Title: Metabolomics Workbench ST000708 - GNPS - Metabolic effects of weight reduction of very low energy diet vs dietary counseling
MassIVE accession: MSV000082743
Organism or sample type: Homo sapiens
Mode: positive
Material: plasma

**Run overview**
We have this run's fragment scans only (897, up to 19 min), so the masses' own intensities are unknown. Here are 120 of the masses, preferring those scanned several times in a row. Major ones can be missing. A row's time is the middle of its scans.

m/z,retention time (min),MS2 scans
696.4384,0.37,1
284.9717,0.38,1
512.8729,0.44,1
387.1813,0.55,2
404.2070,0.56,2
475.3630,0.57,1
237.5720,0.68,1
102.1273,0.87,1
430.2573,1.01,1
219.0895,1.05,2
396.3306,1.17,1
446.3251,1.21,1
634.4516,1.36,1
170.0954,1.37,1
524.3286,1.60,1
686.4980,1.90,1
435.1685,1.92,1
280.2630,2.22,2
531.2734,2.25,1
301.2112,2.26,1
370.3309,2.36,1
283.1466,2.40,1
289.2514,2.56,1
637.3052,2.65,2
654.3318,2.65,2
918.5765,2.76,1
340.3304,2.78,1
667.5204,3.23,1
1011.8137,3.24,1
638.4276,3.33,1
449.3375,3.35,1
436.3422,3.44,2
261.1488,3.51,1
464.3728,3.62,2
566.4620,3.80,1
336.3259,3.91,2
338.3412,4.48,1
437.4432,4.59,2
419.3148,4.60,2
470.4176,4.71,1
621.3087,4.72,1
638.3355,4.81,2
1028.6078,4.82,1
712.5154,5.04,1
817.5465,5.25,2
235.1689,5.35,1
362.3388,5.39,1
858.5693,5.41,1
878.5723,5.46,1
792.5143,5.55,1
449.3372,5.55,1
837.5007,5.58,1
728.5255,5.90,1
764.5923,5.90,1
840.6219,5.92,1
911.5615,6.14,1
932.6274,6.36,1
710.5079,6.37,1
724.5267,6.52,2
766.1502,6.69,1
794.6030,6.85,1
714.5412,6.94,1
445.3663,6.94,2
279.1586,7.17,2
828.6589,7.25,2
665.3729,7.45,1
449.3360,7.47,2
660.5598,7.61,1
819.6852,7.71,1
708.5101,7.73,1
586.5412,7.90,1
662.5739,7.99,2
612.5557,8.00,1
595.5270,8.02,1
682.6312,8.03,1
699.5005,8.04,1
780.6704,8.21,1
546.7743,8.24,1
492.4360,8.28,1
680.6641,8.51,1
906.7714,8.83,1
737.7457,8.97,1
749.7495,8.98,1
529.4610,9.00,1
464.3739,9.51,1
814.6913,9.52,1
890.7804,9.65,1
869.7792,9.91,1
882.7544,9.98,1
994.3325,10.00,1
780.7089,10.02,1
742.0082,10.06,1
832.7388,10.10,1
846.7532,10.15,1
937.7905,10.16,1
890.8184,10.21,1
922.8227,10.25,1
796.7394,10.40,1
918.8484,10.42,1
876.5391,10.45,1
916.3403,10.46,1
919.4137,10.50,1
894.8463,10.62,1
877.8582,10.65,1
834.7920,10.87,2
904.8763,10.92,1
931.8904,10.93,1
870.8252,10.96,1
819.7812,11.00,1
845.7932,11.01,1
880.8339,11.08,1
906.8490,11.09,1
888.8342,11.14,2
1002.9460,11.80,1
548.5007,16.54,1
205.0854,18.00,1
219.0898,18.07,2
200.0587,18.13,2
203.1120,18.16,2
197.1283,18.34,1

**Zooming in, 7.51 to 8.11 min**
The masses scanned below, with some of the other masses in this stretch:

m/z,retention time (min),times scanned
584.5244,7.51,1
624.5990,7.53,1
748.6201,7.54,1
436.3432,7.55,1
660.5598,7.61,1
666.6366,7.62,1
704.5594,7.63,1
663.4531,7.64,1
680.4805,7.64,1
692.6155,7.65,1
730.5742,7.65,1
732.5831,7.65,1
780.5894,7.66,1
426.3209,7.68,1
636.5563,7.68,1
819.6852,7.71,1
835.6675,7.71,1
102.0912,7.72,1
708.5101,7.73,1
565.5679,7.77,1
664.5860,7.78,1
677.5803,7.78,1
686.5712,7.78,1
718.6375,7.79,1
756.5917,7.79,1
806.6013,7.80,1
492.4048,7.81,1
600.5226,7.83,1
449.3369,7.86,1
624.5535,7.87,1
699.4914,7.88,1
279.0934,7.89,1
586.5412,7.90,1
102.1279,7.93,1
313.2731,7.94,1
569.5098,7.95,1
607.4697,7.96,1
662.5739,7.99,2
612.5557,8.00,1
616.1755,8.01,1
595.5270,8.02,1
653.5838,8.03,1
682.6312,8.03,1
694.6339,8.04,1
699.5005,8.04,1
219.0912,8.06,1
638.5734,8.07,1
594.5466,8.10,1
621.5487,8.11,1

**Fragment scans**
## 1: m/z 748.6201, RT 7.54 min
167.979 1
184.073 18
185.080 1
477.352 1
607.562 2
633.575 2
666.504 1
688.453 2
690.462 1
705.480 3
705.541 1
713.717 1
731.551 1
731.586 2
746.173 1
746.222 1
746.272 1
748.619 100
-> Level 3: PC O-34:0 | C42H86NO7P | [M+H]+.
Peak assignments:
  748.619 = C42H87NO7P+ (precursor)
  607.562 = C39H75O4+
  184.073 = C5H15NO4P+

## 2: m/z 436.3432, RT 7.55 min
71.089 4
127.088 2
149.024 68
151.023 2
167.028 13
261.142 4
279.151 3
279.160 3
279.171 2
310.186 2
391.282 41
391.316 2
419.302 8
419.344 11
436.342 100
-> Likely formula C26H42O4 ([M+NH4]+, ion C26H46NO4+). Confidence 0.92. Likely class: Benzene and substituted derivatives.
Peak assignments:
  436.342 = C26H46NO4+ (precursor)
  391.282 = C24H39O4+ (C2H7N lost)
  279.160 = C16H23O4+ (C10H23N lost)
  149.024 = C8H5O3+

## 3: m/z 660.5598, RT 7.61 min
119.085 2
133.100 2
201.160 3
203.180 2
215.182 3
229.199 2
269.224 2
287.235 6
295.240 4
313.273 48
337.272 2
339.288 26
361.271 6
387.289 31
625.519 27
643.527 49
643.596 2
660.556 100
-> [M+NH4]+ of DG 38:5, C41H70O5 (rule-based lipid annotation). Sum composition; the individual chains are not resolved.
Peak assignments:
  660.556 = C41H74NO5+ (precursor)
  643.527 = C41H71O5+ (NH3 lost)
  625.519 = C41H69O4+ (H2O + NH3 lost)
  387.289 = C25H39O3+
  339.288 = C21H39O3+
  313.273 = C19H37O3+
  287.235 = C20H31O+

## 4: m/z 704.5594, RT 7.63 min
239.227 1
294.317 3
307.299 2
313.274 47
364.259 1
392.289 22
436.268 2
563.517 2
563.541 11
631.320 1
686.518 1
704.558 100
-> The ion is C39H79NO7P+. Confidence 0.99. Likely class: Glycerophospholipids.
Peak assignments:
  704.558 = C39H79NO7P+ (precursor)
  563.541 = C37H71O3+ (C2H8NO4P lost)
  313.274 = C19H37O3+

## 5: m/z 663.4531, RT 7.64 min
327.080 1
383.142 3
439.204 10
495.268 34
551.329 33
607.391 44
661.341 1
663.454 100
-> [M+H]+, C42H63O4P, CC(C)(C)c1ccc(OP(=O)(Oc2ccc(C(C)(C)C)cc2C(C)(C)C)Oc2ccc(C(C)(C)C)cc2C(C)(C)C)c(C(C)(C)C)c1, Tris(2,4-di-tert-butylphenyl)phosphate [level 2]. Compound class: Organic phosphoric acids and derivatives.
Peak assignments:
  663.454 = C42H64O4P+ (precursor)
  607.391 = C38H56O4P+ (C4H8 lost)
  551.329 = C34H48O4P+ (C8H16 lost)
  495.268 = C30H40O4P+ (C12H24 lost)
  439.204 = C26H32O4P+
  383.142 = C22H24O4P+

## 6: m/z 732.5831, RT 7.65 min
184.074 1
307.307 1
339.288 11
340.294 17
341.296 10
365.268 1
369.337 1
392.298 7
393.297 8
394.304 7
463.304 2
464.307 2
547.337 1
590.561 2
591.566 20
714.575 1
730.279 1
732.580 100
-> Tentative composition C41H81NO7P+. The selected precursor is its M+2 isotope peak. Confidence 0.58.

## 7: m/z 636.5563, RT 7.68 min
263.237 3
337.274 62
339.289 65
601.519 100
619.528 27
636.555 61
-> Lipid: DG 18:1_18:2 (C39H70O5, [M+NH4]+).
Peak assignments:
  636.555 = C39H74NO5+ (precursor)
  619.528 = C39H71O5+ (NH3 lost)
  601.519 = C39H69O4+ (H2O + NH3 lost)
  339.289 = C21H39O3+
  337.274 = C21H37O3+

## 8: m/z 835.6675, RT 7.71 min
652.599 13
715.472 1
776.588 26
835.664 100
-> Probably SM 42:2;O2, C47H93N2O6P, as [M+Na]+. Confidence 0.82.
Peak assignments:
  835.664 = C47H93N2NaO6P+ (precursor)
  776.588 = C44H84NNaO6P+ (C3H9N lost)
  652.599 = C42H79NNaO2+ (C5H14NO4P lost)

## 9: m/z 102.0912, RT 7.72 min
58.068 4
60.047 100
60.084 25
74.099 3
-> Tentative composition C5H12NO+. Much of the strong signal is not assigned to this ion.

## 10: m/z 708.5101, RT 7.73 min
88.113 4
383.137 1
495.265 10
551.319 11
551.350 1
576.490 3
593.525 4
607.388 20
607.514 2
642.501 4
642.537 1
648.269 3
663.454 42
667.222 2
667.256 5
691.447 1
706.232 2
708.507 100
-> Precursor loses C2H7N to 663.454. Fragments with one fitting formula: 88.113 C5H14N+.

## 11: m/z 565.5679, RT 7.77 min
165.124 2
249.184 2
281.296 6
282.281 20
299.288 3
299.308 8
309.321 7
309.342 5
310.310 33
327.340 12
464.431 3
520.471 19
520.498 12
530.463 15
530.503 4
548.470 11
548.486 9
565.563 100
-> Tentative composition C36H73N2O2+.

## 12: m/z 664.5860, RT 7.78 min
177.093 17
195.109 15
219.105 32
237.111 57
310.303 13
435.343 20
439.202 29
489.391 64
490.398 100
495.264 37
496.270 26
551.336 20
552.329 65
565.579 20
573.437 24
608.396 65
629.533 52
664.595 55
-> Tentative composition C41H78NO5+. A better scan would help confirm this.

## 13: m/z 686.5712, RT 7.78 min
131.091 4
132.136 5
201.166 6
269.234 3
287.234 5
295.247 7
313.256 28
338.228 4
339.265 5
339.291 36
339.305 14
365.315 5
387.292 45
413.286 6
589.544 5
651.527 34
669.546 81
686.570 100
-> Likely formula C43H72O5 ([M+NH4]+, ion C43H76NO5+). Confidence 0.84. Likely class: Glycerolipids. A better scan would help confirm this.
Peak assignments:
  686.570 = C43H76NO5+ (precursor)
  669.546 = C43H73O5+ (NH3 lost)
  339.305 = C25H39+
  339.291 = C21H39O3+

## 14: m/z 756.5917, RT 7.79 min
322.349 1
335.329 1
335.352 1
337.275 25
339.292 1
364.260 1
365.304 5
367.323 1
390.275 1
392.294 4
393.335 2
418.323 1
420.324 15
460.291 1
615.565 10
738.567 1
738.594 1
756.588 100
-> Likely formula C43H82NO7P ([M+H]+, ion C43H83NO7P+). Confidence 0.99. Likely class: Glycerophospholipids.
Peak assignments:
  756.588 = C43H83NO7P+ (precursor)
  420.324 = C22H47NO4P+
  393.335 = C25H45O3+
  390.275 = C20H41NO4P+
  365.304 = C23H41O3+
  364.260 = C18H39NO4P+
  337.275 = C21H37O3+

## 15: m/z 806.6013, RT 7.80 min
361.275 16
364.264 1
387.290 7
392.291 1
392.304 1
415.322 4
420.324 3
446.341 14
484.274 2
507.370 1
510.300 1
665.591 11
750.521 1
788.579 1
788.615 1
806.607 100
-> Likely formula C47H84NO7P ([M+H]+, ion C47H85NO7P+). Confidence 0.97. Likely class: Glycerophospholipids.
Peak assignments:
  806.607 = C47H85NO7P+ (precursor)
  446.341 = C24H49NO4P+
  415.322 = C27H43O3+
  392.291 = C20H43NO4P+
  387.290 = C25H39O3+
  364.264 = C25H34NO+
  361.275 = C23H37O3+

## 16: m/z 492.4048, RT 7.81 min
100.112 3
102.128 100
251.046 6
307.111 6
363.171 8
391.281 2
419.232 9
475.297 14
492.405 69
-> Tentative composition C30H54NO4+. This spectrum alone may not be enough to confirm it. Confidence 0.70.

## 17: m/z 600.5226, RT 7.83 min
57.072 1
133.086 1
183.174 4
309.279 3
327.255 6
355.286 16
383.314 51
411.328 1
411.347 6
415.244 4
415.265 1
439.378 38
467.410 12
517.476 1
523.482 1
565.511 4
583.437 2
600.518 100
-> Level 3: TG 32:0 | C35H66O6 | [M+NH4]+.
Peak assignments:
  600.518 = C35H70NO6+ (precursor)
  467.410 = C29H55O4+ (C6H15NO2 lost)
  439.378 = C27H51O4+ (C8H19NO2 lost)
  411.347 = C25H47O4+ (C10H23NO2 lost)
  383.314 = C23H43O4+
  355.286 = C21H39O4+
  327.255 = C19H35O4+
  309.279 = C20H37O2+
  183.174 = C12H23O+

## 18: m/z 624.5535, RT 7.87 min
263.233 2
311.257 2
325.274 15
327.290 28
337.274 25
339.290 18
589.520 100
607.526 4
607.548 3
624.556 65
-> [M+NH4]+ of DG 35:2, C38H70O5 (rule-based lipid annotation). Only the total of carbons and double bonds is known.
Peak assignments:
  624.556 = C38H74NO5+ (precursor)
  607.526 = C38H71O5+ (NH3 lost)
  589.520 = C38H69O4+ (H2O + NH3 lost)
  339.290 = C21H39O3+
  337.274 = C21H37O3+
  327.290 = C20H39O3+
  325.274 = C20H37O3+

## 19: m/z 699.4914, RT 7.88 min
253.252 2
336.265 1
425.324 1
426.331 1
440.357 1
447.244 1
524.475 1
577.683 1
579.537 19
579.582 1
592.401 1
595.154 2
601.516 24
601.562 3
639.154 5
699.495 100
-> Likely formula C37H73O8P ([M+Na]+, ion C37H73NaO8P+).

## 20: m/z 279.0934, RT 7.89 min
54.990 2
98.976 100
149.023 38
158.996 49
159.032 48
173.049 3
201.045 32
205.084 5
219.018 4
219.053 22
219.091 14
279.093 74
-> The ion is C18H16OP+. Much of the strong signal is not assigned to this ion.

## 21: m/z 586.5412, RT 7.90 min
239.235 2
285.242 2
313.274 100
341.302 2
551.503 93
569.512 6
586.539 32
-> DG 16:0_16:0, C35H68O5, [M+NH4]+; diacylglycerol by its class-specific fragments.
Peak assignments:
  586.539 = C35H72NO5+ (precursor)
  569.512 = C35H69O5+ (NH3 lost)
  551.503 = C35H67O4+ (H2O + NH3 lost)
  313.274 = C19H37O3+

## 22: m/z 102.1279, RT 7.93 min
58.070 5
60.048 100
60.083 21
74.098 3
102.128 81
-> Tentative composition C6H16N+. Much of the strong signal is not assigned to this ion.

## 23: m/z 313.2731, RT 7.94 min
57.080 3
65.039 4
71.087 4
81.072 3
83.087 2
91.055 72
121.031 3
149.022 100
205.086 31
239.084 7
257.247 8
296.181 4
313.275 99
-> The ion is C19H37O3+. May be an in-source fragment.

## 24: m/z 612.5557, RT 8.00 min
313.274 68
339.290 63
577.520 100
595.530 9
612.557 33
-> Lipid: DG 16:0_18:1 (C37H70O5, [M+NH4]+). Chain lengths come from the fragments; sn-positions and double-bond positions are open.
Peak assignments:
  612.557 = C37H74NO5+ (precursor)
  595.530 = C37H71O5+ (NH3 lost)
  577.520 = C37H69O4+ (H2O + NH3 lost)
  339.290 = C21H39O3+
  313.274 = C19H37O3+

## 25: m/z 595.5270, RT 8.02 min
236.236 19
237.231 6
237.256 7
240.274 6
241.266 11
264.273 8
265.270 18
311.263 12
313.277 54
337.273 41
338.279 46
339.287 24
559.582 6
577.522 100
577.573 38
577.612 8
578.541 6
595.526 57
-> Elutes with scan 24, and the two masses fit one molecule, C37H70O5, as [M+NH4]+ there and [M+H]+ here. So this ion is probably C37H71O5+.

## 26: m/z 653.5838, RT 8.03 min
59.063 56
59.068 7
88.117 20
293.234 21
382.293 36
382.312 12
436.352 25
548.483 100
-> The ion is C39H77N2O5+. This ion alone may not settle the call. Confidence 0.93.
Peak assignments:
  548.483 = C35H64O4+•
  382.293 = C22H40NO4+
  293.234 = C18H31NO2+•

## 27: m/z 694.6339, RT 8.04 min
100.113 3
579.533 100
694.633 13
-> Tentative composition C43H84NO5+. Confidence 0.70.
Peak assignments:
  694.633 = C43H84NO5+ (precursor)
  579.533 = C37H71O4+ (C6H13NO lost)

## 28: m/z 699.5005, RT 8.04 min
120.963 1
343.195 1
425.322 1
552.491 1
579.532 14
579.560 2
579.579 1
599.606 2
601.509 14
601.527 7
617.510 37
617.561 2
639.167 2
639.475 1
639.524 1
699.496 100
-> Likely inorganic or metal-containing ion. Confidence 0.80.

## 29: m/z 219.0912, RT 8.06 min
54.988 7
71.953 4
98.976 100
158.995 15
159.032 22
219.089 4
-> Likely metal adduct ion. Confidence 0.71.

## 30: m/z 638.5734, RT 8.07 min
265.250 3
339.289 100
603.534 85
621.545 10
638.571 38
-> Fragments are those of a diacylglycerol. Mass fits DG 18:1_18:1, C39H72O5, as [M+NH4]+.
Peak assignments:
  638.571 = C39H76NO5+ (precursor)
  621.545 = C39H73O5+ (NH3 lost)
  603.534 = C39H71O4+ (H2O + NH3 lost)
  339.289 = C21H39O3+

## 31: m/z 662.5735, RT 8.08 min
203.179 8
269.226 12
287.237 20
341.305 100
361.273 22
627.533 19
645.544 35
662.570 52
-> Level 3: DG 18:0_20:4 | C41H72O5 | [M+NH4]+.
Peak assignments:
  662.570 = C41H76NO5+ (precursor)
  645.544 = C41H73O5+ (NH3 lost)
  627.533 = C41H71O4+ (H2O + NH3 lost)
  361.273 = C23H37O3+
  341.305 = C21H41O3+
  287.237 = C20H31O+
  269.226 = C20H29+
  203.179 = C15H23+

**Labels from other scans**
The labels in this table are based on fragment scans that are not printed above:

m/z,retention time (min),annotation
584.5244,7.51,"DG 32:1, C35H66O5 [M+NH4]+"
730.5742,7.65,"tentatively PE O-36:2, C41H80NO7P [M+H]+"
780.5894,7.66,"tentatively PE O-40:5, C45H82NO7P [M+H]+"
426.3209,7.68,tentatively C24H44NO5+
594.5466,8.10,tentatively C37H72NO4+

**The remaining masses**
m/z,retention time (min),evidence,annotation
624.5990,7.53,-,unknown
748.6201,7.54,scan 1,"PC O-34:0, C42H86NO7P [M+H]+"
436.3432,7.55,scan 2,probably C26H42O4 [M+NH4]+
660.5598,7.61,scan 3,"DG 38:5, C41H70O5 [M+NH4]+"
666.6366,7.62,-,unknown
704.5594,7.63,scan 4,C39H79NO7P+
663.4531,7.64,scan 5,"putatively Tris(2,4-di-tert-butylphenyl)phosphate, C42H63O4P [M+H]+, usually a lab contaminant"
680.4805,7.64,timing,"probably [M+NH4]+ of the molecule that gives 663.4531 (putatively Tris(2,4-di-tert-butylphenyl)phosphate), usually a lab contaminant"
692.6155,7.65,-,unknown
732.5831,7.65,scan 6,perhaps an isotope peak of C41H81NO7P+
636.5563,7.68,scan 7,"DG 18:1_18:2, C39H70O5 [M+NH4]+"
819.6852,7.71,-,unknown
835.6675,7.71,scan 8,"likely SM 42:2;O2, C47H93N2O6P [M+Na]+"
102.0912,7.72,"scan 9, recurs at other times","tentatively C5H12NO+ (the spectrum may be mixed) (perhaps background, or a peak's tail)"
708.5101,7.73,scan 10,unknown
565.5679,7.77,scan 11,tentatively C36H73N2O2+
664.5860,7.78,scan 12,tentatively C41H78NO5+
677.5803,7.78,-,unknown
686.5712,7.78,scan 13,probably C43H72O5 [M+NH4]+
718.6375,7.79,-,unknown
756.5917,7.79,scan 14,probably C43H82NO7P [M+H]+
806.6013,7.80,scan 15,probably C47H84NO7P [M+H]+
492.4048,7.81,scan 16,tentatively C30H54NO4+
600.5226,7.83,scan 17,"TG 32:0, C35H66O6 [M+NH4]+"
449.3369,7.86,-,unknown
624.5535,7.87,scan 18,"DG 35:2, C38H70O5 [M+NH4]+"
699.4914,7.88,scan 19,probably C37H73O8P [M+Na]+
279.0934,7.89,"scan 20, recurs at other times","probably C18H16OP+ (the spectrum may be mixed) (perhaps background, or a peak's tail)"
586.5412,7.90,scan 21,"DG 16:0_16:0, C35H68O5 [M+NH4]+"
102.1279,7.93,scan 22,tentatively C6H16N+ (the spectrum may be mixed)
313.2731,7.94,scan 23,probably C19H37O3+
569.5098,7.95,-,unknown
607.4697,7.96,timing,probably [M+K]+ of the molecule that gives 586.5412 (DG 16:0_16:0)
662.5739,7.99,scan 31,"DG 18:0_20:4, C41H72O5 [M+NH4]+"
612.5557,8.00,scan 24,"DG 16:0_18:1, C37H70O5 [M+NH4]+"
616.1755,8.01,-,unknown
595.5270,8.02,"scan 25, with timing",probably [M+H]+ of the molecule that gives 612.5557 (DG 16:0_18:1)
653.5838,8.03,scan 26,probably C39H77N2O5+
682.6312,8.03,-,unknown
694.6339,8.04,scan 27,tentatively C43H84NO5+
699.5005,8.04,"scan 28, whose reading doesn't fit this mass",unknown
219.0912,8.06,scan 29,probably a metal adduct ion
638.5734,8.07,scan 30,"DG 18:1_18:1, C39H72O5 [M+NH4]+"
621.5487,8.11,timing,probably [M+H]+ of the molecule that gives 638.5734 (DG 18:1_18:1)

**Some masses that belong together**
- At 7.64 min, 2 masses probably come from one molecule, putatively Tris(2,4-di-tert-butylphenyl)phosphate (C42H63O4P), usually a lab contaminant: 663.4531 [M+H]+ and 680.4805 [M+NH4]+.
- At 7.90 min, 2 masses probably come from one molecule, DG 16:0_16:0 (C35H68O5): 586.5412 [M+NH4]+ and 607.4697 [M+K]+.
- At 8.00 min, 2 masses probably come from one molecule, DG 16:0_18:1 (C37H70O5): 612.5557 [M+NH4]+ and 595.5270 [M+H]+.
- At 8.07 min, 2 masses probably come from one molecule, DG 18:1_18:1 (C39H72O5): 638.5734 [M+NH4]+ and 621.5487 [M+H]+.